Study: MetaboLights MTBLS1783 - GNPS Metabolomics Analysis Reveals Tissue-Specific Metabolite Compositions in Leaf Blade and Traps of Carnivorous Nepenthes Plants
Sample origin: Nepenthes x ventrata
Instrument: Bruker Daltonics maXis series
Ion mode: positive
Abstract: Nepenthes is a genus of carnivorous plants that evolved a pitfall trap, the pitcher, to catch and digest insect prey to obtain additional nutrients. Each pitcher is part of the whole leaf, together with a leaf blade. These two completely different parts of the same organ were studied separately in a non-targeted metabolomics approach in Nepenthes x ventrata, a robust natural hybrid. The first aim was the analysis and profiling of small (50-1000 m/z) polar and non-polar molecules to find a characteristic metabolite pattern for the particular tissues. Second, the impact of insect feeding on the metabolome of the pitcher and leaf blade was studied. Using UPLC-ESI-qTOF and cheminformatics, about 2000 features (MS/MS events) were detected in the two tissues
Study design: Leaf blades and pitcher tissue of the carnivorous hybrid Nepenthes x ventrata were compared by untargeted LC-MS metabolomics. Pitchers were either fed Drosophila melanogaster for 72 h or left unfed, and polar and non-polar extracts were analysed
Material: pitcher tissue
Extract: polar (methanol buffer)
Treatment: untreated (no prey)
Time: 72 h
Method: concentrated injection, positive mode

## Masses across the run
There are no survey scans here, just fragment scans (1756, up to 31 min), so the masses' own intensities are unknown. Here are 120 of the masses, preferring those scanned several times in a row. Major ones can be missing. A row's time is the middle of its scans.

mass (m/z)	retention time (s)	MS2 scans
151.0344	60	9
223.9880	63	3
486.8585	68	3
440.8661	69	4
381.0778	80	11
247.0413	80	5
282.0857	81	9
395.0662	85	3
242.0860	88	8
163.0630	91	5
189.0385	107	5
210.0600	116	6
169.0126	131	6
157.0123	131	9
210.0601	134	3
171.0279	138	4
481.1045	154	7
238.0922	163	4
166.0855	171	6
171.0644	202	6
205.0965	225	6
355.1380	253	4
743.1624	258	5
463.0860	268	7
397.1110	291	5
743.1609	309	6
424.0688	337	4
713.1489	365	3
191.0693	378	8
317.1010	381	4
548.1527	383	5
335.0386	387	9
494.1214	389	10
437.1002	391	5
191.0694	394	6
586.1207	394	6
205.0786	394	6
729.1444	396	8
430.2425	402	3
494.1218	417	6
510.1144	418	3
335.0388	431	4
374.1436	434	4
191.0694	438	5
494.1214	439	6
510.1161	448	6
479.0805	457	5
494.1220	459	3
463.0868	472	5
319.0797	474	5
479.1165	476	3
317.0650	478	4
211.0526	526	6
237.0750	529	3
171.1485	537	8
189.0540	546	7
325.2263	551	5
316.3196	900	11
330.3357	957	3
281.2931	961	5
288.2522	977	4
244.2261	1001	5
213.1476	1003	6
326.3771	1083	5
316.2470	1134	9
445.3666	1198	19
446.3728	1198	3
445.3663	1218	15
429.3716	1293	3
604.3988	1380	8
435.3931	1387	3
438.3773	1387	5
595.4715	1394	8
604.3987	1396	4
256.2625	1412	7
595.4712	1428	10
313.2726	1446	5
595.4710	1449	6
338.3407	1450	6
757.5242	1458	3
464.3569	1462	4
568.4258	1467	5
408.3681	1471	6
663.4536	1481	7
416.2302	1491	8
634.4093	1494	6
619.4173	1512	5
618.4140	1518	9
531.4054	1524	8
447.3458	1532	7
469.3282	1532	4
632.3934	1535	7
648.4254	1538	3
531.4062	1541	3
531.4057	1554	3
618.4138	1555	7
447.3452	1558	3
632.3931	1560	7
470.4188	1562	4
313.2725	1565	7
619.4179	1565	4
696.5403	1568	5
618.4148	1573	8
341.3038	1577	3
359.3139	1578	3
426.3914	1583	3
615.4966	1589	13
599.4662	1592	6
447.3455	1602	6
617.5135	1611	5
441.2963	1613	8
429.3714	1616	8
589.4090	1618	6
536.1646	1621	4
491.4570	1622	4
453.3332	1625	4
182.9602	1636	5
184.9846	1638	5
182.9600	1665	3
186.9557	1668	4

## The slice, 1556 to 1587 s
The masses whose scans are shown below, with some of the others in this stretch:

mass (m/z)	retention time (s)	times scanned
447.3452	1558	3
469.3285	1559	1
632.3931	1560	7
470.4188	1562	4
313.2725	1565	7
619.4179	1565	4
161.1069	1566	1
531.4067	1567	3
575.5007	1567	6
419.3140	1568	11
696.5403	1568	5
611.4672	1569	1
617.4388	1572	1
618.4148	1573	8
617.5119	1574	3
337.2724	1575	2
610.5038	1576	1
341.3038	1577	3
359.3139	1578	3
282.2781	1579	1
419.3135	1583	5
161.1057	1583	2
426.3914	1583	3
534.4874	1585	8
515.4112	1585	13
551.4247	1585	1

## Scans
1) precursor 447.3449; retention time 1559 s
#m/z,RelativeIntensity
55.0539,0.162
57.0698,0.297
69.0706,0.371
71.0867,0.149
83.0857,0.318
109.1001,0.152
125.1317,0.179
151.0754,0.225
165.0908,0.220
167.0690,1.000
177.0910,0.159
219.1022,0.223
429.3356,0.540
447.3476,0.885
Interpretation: Ion formula C28H47O4+; adduct and structure open.
Peaks: 55.0539: C4H7+; 57.0698: C4H9+; 69.0706: C5H9+; 83.0857: C6H11+; 109.1001: C8H13+; 125.1317: C9H17+; 151.0754: C9H11O2+; 165.0908: C10H13O2+; 177.0910: C11H13O2+; 219.1022: C13H15O3+; 429.3356: C28H45O3+ loss of H2O; 447.3476: C28H47O4+ (precursor)

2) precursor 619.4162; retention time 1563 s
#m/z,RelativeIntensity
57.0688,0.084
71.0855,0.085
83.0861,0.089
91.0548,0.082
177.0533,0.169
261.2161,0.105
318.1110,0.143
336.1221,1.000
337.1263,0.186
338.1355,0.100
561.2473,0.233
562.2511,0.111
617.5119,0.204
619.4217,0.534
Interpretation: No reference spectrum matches. No confident formula. Fragments with one fitting formula: 71.0855 C5H11+.

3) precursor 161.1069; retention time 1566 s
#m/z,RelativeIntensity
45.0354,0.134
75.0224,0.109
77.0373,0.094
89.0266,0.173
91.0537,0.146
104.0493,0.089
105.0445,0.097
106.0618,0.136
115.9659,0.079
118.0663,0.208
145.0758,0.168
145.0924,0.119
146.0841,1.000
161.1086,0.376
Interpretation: Ion C10H13N2+, likely [M+H]+ of C10H12N2; structure open.
Peaks: 91.0537: C7H7+ loss of C3H6N2; 104.0493: C7H6N+ loss of C3H7N; 105.0445: C6H5N2+ loss of C4H8; 145.0758: C9H9N2+ loss of CH4; 146.0841: C9H10N2+•; 161.1086: C10H13N2+ (precursor)

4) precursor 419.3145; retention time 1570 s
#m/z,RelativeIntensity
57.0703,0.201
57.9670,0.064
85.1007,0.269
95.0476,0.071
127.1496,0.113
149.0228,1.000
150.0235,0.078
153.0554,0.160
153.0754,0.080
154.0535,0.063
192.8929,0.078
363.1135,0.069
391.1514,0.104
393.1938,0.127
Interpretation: Ion C26H43O4+, likely [M+H]+ of C26H42O4; structure open. Likely class: Benzene and substituted derivatives.
Peaks: 57.0703: C4H9+; 85.1007: C6H13+; 149.0228: C8H5O3+; 153.0554: C8H9O3+
Structure candidates for C26H42O4 [M+H]+, most likely first: Diisononyl phthalate, CC(C)CCCCCCOC(=O)c1ccccc1C(=O)OCCCCCCC(C)C: 0.11; bis(3,4,5-trimethylhexyl) benzene-1,2-dicarboxylate, CC(C)C(C)C(C)CCOC(=O)c1ccccc1C(=O)OCCC(C)C(C)C(C)C: 0.04; CCCC(C)(C)CCCOC(=O)c1ccccc1C(=O)OCCCC(C)CC(C)C: 0.04; Octyl decyl phthalate, CCCCCCCCCCOC(=O)c1ccccc1C(=O)OCCCCCCCC: 0.03; not listed: 0.78

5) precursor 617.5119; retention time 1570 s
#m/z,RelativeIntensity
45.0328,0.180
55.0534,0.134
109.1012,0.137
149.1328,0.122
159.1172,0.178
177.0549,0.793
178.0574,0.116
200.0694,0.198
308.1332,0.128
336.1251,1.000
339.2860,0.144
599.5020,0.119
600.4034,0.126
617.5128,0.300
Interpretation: Ion formula probably C39H69O5+.

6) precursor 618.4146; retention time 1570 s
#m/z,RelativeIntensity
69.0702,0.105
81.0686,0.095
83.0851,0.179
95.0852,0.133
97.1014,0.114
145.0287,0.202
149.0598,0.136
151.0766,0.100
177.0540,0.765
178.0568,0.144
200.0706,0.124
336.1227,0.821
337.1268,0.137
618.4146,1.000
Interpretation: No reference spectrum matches. No confident formula. Fragments with one fitting formula: 97.1014 C7H13+, 95.0852 C7H11+, 83.0851 C6H11+, 69.0702 C5H9+.

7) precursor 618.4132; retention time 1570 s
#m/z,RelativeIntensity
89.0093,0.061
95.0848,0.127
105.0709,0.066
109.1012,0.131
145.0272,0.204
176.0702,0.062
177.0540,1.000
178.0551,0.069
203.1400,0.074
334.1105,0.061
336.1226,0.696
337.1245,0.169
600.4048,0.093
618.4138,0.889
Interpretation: Ion formula probably C39H56NO5+.
Peaks: 95.0848: C7H11+; 109.1012: C8H13+; 176.0702: C10H10NO2+; 177.0540: C10H9O3+; 336.1226: C20H18NO4+; 600.4048: C39H54NO4+ loss of H2O; 618.4138: C39H56NO5+ (precursor)

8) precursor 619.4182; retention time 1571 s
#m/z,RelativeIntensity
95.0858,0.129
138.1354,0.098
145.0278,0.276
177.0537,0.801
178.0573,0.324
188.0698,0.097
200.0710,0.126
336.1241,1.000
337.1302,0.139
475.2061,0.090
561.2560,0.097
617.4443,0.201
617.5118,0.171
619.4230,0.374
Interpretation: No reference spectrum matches. No confident formula. Fragments with one fitting formula: 95.0858 C7H11+.

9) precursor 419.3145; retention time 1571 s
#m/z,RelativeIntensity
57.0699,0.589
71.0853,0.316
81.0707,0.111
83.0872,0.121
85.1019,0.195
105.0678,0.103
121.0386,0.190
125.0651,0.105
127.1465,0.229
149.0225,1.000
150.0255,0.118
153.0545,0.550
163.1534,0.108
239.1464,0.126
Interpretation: Ion C26H43O4+, likely [M+H]+ of C26H42O4; structure open. Likely class: Benzene and substituted derivatives.
Peaks: 57.0699: C4H9+; 71.0853: C5H11+; 81.0707: C6H9+; 85.1019: C6H13+; 149.0225: C8H5O3+; 153.0545: C8H9O3+
Structure candidates for C26H42O4 [M+H]+, most likely first: Diisononyl phthalate, CC(C)CCCCCCOC(=O)c1ccccc1C(=O)OCCCCCCC(C)C: 0.12; Bis(3,5,5-trimethylhexyl) phthalate, CC(CCOC(=O)c1ccccc1C(=O)OCCC(C)CC(C)(C)C)CC(C)(C)C: 0.03; not listed: 0.85

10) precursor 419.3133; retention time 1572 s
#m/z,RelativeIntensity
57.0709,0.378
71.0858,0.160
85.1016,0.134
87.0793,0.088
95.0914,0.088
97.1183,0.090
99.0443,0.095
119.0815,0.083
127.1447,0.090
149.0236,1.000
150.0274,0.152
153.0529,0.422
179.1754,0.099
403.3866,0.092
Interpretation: Ion C26H43O4+, likely [M+H]+ of C26H42O4; structure open. Likely class: Benzene and substituted derivatives.
Peaks: 71.0858: C5H11+; 85.1016: C6H13+; 99.0443: C5H7O2+; 149.0236: C8H5O3+
Structure candidates for C26H42O4 [M+H]+, most likely first: Diisononyl phthalate, CC(C)CCCCCCOC(=O)c1ccccc1C(=O)OCCCCCCC(C)C: 0.26; bis(4,6-dimethylheptyl) benzene-1,2-dicarboxylate, CC(C)CC(C)CCCOC(=O)c1ccccc1C(=O)OCCCC(C)CC(C)C: 0.08; bis(2-methyloctan-2-yl) benzene-1,2-dicarboxylate, CCCCCCC(C)(C)OC(=O)c1ccccc1C(=O)OC(C)(C)CCCCCC: 0.06; bis(4,5-dimethylheptyl) benzene-1,2-dicarboxylate, CCC(C)C(C)CCCOC(=O)c1ccccc1C(=O)OCCCC(C)C(C)CC: 0.05; Octyl decyl phthalate, CCCCCCCCCCOC(=O)c1ccccc1C(=O)OCCCCCCCC: 0.05; not listed: 0.50

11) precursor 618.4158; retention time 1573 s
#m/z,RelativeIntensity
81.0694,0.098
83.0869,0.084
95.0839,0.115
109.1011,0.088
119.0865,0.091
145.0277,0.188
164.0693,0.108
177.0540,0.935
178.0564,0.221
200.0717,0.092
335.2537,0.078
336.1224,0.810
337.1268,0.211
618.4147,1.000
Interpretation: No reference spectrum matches. No confident formula. Fragments with one fitting formula: 109.1011 C8H13+, 81.0694 C6H9+.

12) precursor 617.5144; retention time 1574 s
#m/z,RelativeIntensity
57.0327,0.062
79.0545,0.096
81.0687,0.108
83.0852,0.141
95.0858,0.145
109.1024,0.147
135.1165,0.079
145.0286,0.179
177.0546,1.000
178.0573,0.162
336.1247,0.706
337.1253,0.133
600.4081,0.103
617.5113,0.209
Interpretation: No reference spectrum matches. No confident formula. Fragments with one fitting formula: 135.1165 C10H15+, 95.0858 C7H11+, 83.0852 C6H11+, 79.0545 C6H7+.

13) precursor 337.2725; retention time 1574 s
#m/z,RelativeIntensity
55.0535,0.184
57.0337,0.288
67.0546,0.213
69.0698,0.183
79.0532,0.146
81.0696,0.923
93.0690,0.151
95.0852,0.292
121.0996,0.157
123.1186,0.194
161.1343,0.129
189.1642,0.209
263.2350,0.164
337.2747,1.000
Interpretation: Tentatively the lipid MG 18:2 (C21H38O4, [M+H-H2O]+).
Peaks: 55.0535: C4H7+; 57.0337: C3H5O+; 67.0546: C5H7+; 69.0698: C5H9+; 79.0532: C6H7+; 81.0696: C6H9+; 93.0690: C7H9+; 95.0852: C7H11+; 189.1642: C14H21+; 337.2747: C21H37O3+ (precursor)

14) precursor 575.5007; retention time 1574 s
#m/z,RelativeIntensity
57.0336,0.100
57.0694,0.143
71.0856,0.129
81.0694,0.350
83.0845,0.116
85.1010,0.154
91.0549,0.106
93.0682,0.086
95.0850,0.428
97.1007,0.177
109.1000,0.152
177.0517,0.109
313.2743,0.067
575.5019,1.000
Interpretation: Ion C37H67O4+, likely [M+H-H2O]+ of C37H68O5; structure open. Likely class: Glycerolipids.
Peaks: 57.0336: C3H5O+; 57.0694: C4H9+; 71.0856: C5H11+; 81.0694: C6H9+; 83.0845: C6H11+; 85.1010: C6H13+; 91.0549: C7H7+; 95.0850: C7H11+; 97.1007: C7H13+; 313.2743: C19H37O3+; 575.5019: C37H67O4+ (precursor)

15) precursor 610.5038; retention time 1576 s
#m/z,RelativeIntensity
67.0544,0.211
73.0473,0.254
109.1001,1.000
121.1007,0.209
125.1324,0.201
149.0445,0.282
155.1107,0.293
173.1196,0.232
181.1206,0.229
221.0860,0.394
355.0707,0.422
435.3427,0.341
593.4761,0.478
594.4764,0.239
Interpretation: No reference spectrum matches. No confident formula. Fragments with one fitting formula: 149.0445 C5H9O5+, 125.1324 C9H17+, 121.1007 C9H13+, 67.0544 C5H7+.

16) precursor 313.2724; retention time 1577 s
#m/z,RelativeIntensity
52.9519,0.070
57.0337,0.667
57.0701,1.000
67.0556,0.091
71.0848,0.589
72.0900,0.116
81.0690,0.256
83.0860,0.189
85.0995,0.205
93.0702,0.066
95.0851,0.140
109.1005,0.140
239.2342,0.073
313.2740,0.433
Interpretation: Likely the lipid MG 16:0 (C19H38O4, [M+H-H2O]+).
Peaks: 57.0337: C3H5O+; 57.0701: C4H9+; 71.0848: C5H11+; 81.0690: C6H9+; 83.0860: C6H11+; 93.0702: C7H9+; 95.0851: C7H11+; 109.1005: C8H13+; 313.2740: C19H37O3+ (precursor)

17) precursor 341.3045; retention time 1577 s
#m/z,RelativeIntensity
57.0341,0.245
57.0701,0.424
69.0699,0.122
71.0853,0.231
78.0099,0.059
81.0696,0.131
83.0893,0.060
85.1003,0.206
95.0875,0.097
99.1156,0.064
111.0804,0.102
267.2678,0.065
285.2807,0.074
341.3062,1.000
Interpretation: Likely the lipid MG 18:0 (C21H42O4, [M+H-H2O]+).
Peaks: 57.0341: C3H5O+; 57.0701: C4H9+; 69.0699: C5H9+; 71.0853: C5H11+; 81.0696: C6H9+; 85.1003: C6H13+; 111.0804: C7H11O+; 267.2678: C18H35O+ loss of C3H6O2; 341.3062: C21H41O3+ (precursor)

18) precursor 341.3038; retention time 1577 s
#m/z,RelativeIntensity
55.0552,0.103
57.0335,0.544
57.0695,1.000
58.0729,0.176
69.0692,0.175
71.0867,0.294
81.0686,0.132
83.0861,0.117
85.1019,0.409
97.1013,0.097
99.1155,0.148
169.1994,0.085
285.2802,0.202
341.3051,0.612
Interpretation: Ion formula C21H41O3+; adduct and structure open. A better scan would help confirm this.
Peaks: 57.0335: C3H5O+; 57.0695: C4H9+; 69.0692: C5H9+; 83.0861: C6H11+; 85.1019: C6H13+; 97.1013: C7H13+; 341.3051: C21H41O3+ (precursor)

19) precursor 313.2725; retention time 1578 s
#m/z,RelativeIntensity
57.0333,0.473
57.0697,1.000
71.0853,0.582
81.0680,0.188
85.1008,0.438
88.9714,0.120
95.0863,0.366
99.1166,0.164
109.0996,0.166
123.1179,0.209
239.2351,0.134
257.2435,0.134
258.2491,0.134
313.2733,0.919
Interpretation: Tentatively the lipid MG 16:0 (C19H38O4, [M+H-H2O]+). A better scan would help confirm this.
Peaks: 57.0333: C3H5O+; 57.0697: C4H9+; 71.0853: C5H11+; 85.1008: C6H13+; 95.0863: C7H11+; 99.1166: C7H15+; 313.2733: C19H37O3+ (precursor)

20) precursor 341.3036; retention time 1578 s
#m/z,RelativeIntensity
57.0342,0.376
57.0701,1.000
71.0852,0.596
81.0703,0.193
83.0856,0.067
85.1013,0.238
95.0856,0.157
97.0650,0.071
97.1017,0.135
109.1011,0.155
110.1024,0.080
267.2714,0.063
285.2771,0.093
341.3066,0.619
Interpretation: Likely the lipid MG 18:0 (C21H42O4, [M+H-H2O]+).
Peaks: 57.0342: C3H5O+; 57.0701: C4H9+; 71.0852: C5H11+; 81.0703: C6H9+; 83.0856: C6H11+; 85.1013: C6H13+; 95.0856: C7H11+; 97.0650: C6H9O+; 97.1017: C7H13+; 109.1011: C8H13+; 341.3066: C21H41O3+ (precursor)

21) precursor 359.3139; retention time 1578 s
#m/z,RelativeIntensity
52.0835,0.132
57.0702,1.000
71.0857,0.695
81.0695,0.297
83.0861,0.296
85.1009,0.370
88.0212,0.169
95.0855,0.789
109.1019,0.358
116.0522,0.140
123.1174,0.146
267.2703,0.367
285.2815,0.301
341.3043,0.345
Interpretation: Appears at about the same time as scan 17, and together they fit one molecule, C21H42O4, as [M+H-H2O]+ there and [M+H]+ here. Tentatively the lipid MG 18:0 (C21H42O4, [M+H]+).
Peaks: 57.0702: C4H9+; 71.0857: C5H11+; 81.0695: C6H9+; 83.0861: C6H11+; 85.1009: C6H13+; 95.0855: C7H11+; 109.1019: C8H13+; 123.1174: C9H15+; 341.3043: C21H41O3+ loss of H2O

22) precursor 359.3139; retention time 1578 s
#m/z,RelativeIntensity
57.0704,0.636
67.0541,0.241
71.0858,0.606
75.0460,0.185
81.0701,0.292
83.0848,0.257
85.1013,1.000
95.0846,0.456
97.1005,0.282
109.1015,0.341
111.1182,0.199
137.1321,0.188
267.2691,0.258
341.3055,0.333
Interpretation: Elutes with scan 17, and together they fit one molecule, C21H42O4, as [M+H-H2O]+ there and [M+H]+ here. Tentatively the lipid MG 18:0 (C21H42O4, [M+H]+).
Peaks: 57.0704: C4H9+; 67.0541: C5H7+; 71.0858: C5H11+; 81.0701: C6H9+; 83.0848: C6H11+; 85.1013: C6H13+; 95.0846: C7H11+; 97.1005: C7H13+; 109.1015: C8H13+; 137.1321: C10H17+; 341.3055: C21H41O3+ loss of H2O

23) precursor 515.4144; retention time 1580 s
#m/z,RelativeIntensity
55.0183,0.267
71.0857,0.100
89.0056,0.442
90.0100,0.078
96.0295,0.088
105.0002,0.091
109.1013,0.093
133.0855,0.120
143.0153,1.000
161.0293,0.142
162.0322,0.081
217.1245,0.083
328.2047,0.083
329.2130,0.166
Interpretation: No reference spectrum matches. No confident formula. Fragments with one fitting formula: 133.0855 C6H13O3+, 109.1013 C8H13+, 71.0857 C5H11+, 55.0183 C3H3O+.

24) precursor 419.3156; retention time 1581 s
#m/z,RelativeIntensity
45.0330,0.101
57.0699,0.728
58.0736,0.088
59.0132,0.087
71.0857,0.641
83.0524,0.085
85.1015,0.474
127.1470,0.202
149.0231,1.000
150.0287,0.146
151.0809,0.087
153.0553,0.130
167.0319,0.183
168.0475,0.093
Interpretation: Ion formula C26H43O4+; adduct and structure open. A better scan would help confirm this.
Peaks: 45.0330: C2H5O+; 57.0699: C4H9+; 59.0132: C2H3O2+; 71.0857: C5H11+; 85.1015: C6H13+; 127.1470: C9H19+; 149.0231: C8H5O3+; 153.0553: C8H9O3+
Structure candidates for C26H42O4 [M+H]+, most likely first: Diisononyl phthalate, CC(C)CCCCCCOC(=O)c1ccccc1C(=O)OCCCCCCC(C)C: 0.21; bis(4,6-dimethylheptyl) benzene-1,2-dicarboxylate, CC(C)CC(C)CCCOC(=O)c1ccccc1C(=O)OCCCC(C)CC(C)C: 0.04; Dinonyl phthalate, CCCCCCCCCOC(=O)c1ccccc1C(=O)OCCCCCCCCC: 0.04; Octyl decyl phthalate, CCCCCCCCCCOC(=O)c1ccccc1C(=O)OCCCCCCCC: 0.04; 2-(16-methylheptadecoxycarbonyl)benzoic acid, CC(C)CCCCCCCCCCCCCCCOC(=O)c1ccccc1C(=O)O: 0.03; not listed: 0.64

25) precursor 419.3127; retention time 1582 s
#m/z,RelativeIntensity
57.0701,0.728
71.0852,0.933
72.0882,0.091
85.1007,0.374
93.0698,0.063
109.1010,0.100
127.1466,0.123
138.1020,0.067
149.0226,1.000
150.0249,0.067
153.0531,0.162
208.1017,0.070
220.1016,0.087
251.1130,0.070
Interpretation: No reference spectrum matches. No confident formula. Fragments with one fitting formula: 138.1020 C7H12N3+, 109.1010 C8H13+, 93.0698 C7H9+, 85.1007 C6H13+, 71.0852 C5H11+, 57.0701 C4H9+.

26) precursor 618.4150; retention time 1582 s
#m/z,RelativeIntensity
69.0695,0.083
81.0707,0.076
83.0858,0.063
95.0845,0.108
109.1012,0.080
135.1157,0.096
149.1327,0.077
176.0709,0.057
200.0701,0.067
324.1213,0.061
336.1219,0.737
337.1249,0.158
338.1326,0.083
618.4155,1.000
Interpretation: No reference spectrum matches. No confident formula. Fragments with one fitting formula: 149.1327 C11H17+, 109.1012 C8H13+, 83.0858 C6H11+, 69.0695 C5H9+.

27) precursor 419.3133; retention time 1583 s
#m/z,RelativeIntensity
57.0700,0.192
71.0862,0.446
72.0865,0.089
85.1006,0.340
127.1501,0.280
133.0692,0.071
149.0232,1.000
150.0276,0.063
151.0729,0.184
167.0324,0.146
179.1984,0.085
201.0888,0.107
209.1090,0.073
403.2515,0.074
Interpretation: Ion C26H43O4+, likely [M+H]+ of C26H42O4; structure open. Likely class: Benzene and substituted derivatives. A better scan would help confirm this.
Peaks: 57.0700: C4H9+; 71.0862: C5H11+; 85.1006: C6H13+; 149.0232: C8H5O3+
Structure candidates for C26H42O4 [M+H]+, most likely first: Maxacalcitol, C=C1C(=CC=C2CCCC3(C)C2CCC3C(C)OCCC(C)(C)O)CC(O)CC1O: 0.23; bis(4,6-dimethylheptyl) benzene-1,2-dicarboxylate, CC(C)CC(C)CCCOC(=O)c1ccccc1C(=O)OCCCC(C)CC(C)C: 0.07; bis(4,5-dimethylheptyl) benzene-1,2-dicarboxylate, CCC(C)C(C)CCCOC(=O)c1ccccc1C(=O)OCCCC(C)C(C)CC: 0.06; bis(4,5,5-trimethylhexyl) benzene-1,2-dicarboxylate, CC(CCCOC(=O)c1ccccc1C(=O)OCCCC(C)C(C)(C)C)C(C)(C)C: 0.05; Bis(3,5,5-trimethylhexyl) phthalate, CC(CCOC(=O)c1ccccc1C(=O)OCCC(C)CC(C)(C)C)CC(C)(C)C: 0.04; not listed: 0.55

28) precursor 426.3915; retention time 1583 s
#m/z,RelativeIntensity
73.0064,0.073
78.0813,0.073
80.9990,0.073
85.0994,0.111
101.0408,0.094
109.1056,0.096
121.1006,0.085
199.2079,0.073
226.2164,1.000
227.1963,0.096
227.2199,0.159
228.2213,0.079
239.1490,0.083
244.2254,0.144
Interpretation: Ion formula probably C26H52NO3+. A better scan would help confirm this.
Peaks: 121.1006: C9H13+; 226.2164: C14H28NO+

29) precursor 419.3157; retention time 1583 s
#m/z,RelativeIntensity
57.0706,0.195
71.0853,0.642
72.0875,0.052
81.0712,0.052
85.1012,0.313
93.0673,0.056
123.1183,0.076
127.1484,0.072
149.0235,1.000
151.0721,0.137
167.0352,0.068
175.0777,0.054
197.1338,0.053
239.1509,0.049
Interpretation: Ion C26H43O4+, likely [M+H]+ of C26H42O4; structure open. Likely class: Benzene and substituted derivatives. A better scan would help confirm this.
Peaks: 57.0706: C4H9+; 71.0853: C5H11+; 85.1012: C6H13+; 127.1484: C9H19+; 149.0235: C8H5O3+
Structure candidates for C26H42O4 [M+H]+, most likely first: Maxacalcitol, C=C1C(=CC=C2CCCC3(C)C2CCC3C(C)OCCC(C)(C)O)CC(O)CC1O: 0.23; bis(4,6-dimethylheptyl) benzene-1,2-dicarboxylate, CC(C)CC(C)CCCOC(=O)c1ccccc1C(=O)OCCCC(C)CC(C)C: 0.07; bis(4,5-dimethylheptyl) benzene-1,2-dicarboxylate, CCC(C)C(C)CCCOC(=O)c1ccccc1C(=O)OCCCC(C)C(C)CC: 0.06; bis(4,5,5-trimethylhexyl) benzene-1,2-dicarboxylate, CC(CCCOC(=O)c1ccccc1C(=O)OCCCC(C)C(C)(C)C)C(C)(C)C: 0.05; Bis(3,5,5-trimethylhexyl) phthalate, CC(CCOC(=O)c1ccccc1C(=O)OCCC(C)CC(C)(C)C)CC(C)(C)C: 0.04; not listed: 0.55

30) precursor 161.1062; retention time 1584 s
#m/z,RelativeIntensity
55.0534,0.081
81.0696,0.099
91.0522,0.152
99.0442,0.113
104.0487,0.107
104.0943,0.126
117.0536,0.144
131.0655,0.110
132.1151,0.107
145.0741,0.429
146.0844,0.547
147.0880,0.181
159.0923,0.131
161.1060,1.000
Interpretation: Ion formula probably C10H13N2+. A better scan would help confirm this.

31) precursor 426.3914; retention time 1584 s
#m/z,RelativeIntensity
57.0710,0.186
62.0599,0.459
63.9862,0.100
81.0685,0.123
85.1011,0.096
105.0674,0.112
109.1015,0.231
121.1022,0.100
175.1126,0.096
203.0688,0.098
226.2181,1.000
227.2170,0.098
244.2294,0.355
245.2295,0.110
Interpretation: Ion formula C26H52NO3+; adduct and structure open. A better scan would help confirm this.

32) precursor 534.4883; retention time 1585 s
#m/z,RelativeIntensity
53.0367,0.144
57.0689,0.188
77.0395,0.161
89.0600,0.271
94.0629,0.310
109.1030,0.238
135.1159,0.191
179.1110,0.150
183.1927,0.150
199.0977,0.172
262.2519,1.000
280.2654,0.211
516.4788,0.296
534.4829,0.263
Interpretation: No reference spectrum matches. No confident formula. Losses from the precursor: H2O to 516.4788. Fragments with one fitting formula: 89.0600 C4H9O2+. Commonly read as 89.0600 (polyethylene glycol unit), though other structures fit.

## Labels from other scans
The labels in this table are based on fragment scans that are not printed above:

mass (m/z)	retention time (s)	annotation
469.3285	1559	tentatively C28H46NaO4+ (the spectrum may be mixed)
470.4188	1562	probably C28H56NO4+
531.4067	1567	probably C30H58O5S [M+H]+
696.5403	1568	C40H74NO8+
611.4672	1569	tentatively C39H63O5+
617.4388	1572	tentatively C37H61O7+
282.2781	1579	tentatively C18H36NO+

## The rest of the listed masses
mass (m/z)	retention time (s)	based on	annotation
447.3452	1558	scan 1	C28H47O4+
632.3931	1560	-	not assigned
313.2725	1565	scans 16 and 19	likely MG 16:0, C19H38O4 [M+H-H2O]+
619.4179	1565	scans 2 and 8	not assigned
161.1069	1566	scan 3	probably C10H12N2 [M+H]+
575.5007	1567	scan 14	probably C37H68O5 [M+H-H2O]+
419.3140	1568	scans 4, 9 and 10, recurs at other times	probably C26H42O4 [M+H]+ (perhaps background, or a peak's tail)
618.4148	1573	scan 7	tentatively C39H56NO5+
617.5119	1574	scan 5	tentatively C39H69O5+
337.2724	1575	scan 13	tentatively MG 18:2, C21H38O4 [M+H-H2O]+
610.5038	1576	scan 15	not assigned
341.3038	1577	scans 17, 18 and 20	likely MG 18:0, C21H42O4 [M+H-H2O]+
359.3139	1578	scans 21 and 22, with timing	probably [M+H]+ of the molecule that gives 341.3038 (likely MG 18:0)
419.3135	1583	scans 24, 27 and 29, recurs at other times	probably C26H42O4 [M+H]+ (perhaps background, or a peak's tail)
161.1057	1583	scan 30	tentatively C10H13N2+
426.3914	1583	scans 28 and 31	tentatively C26H52NO3+
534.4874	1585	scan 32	not assigned
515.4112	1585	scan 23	not assigned
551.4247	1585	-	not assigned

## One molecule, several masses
- At 1577 s, 2 masses probably come from one molecule, likely MG 18:0 (C21H42O4): 341.3038 [M+H-H2O]+ and 359.3139 [M+H]+.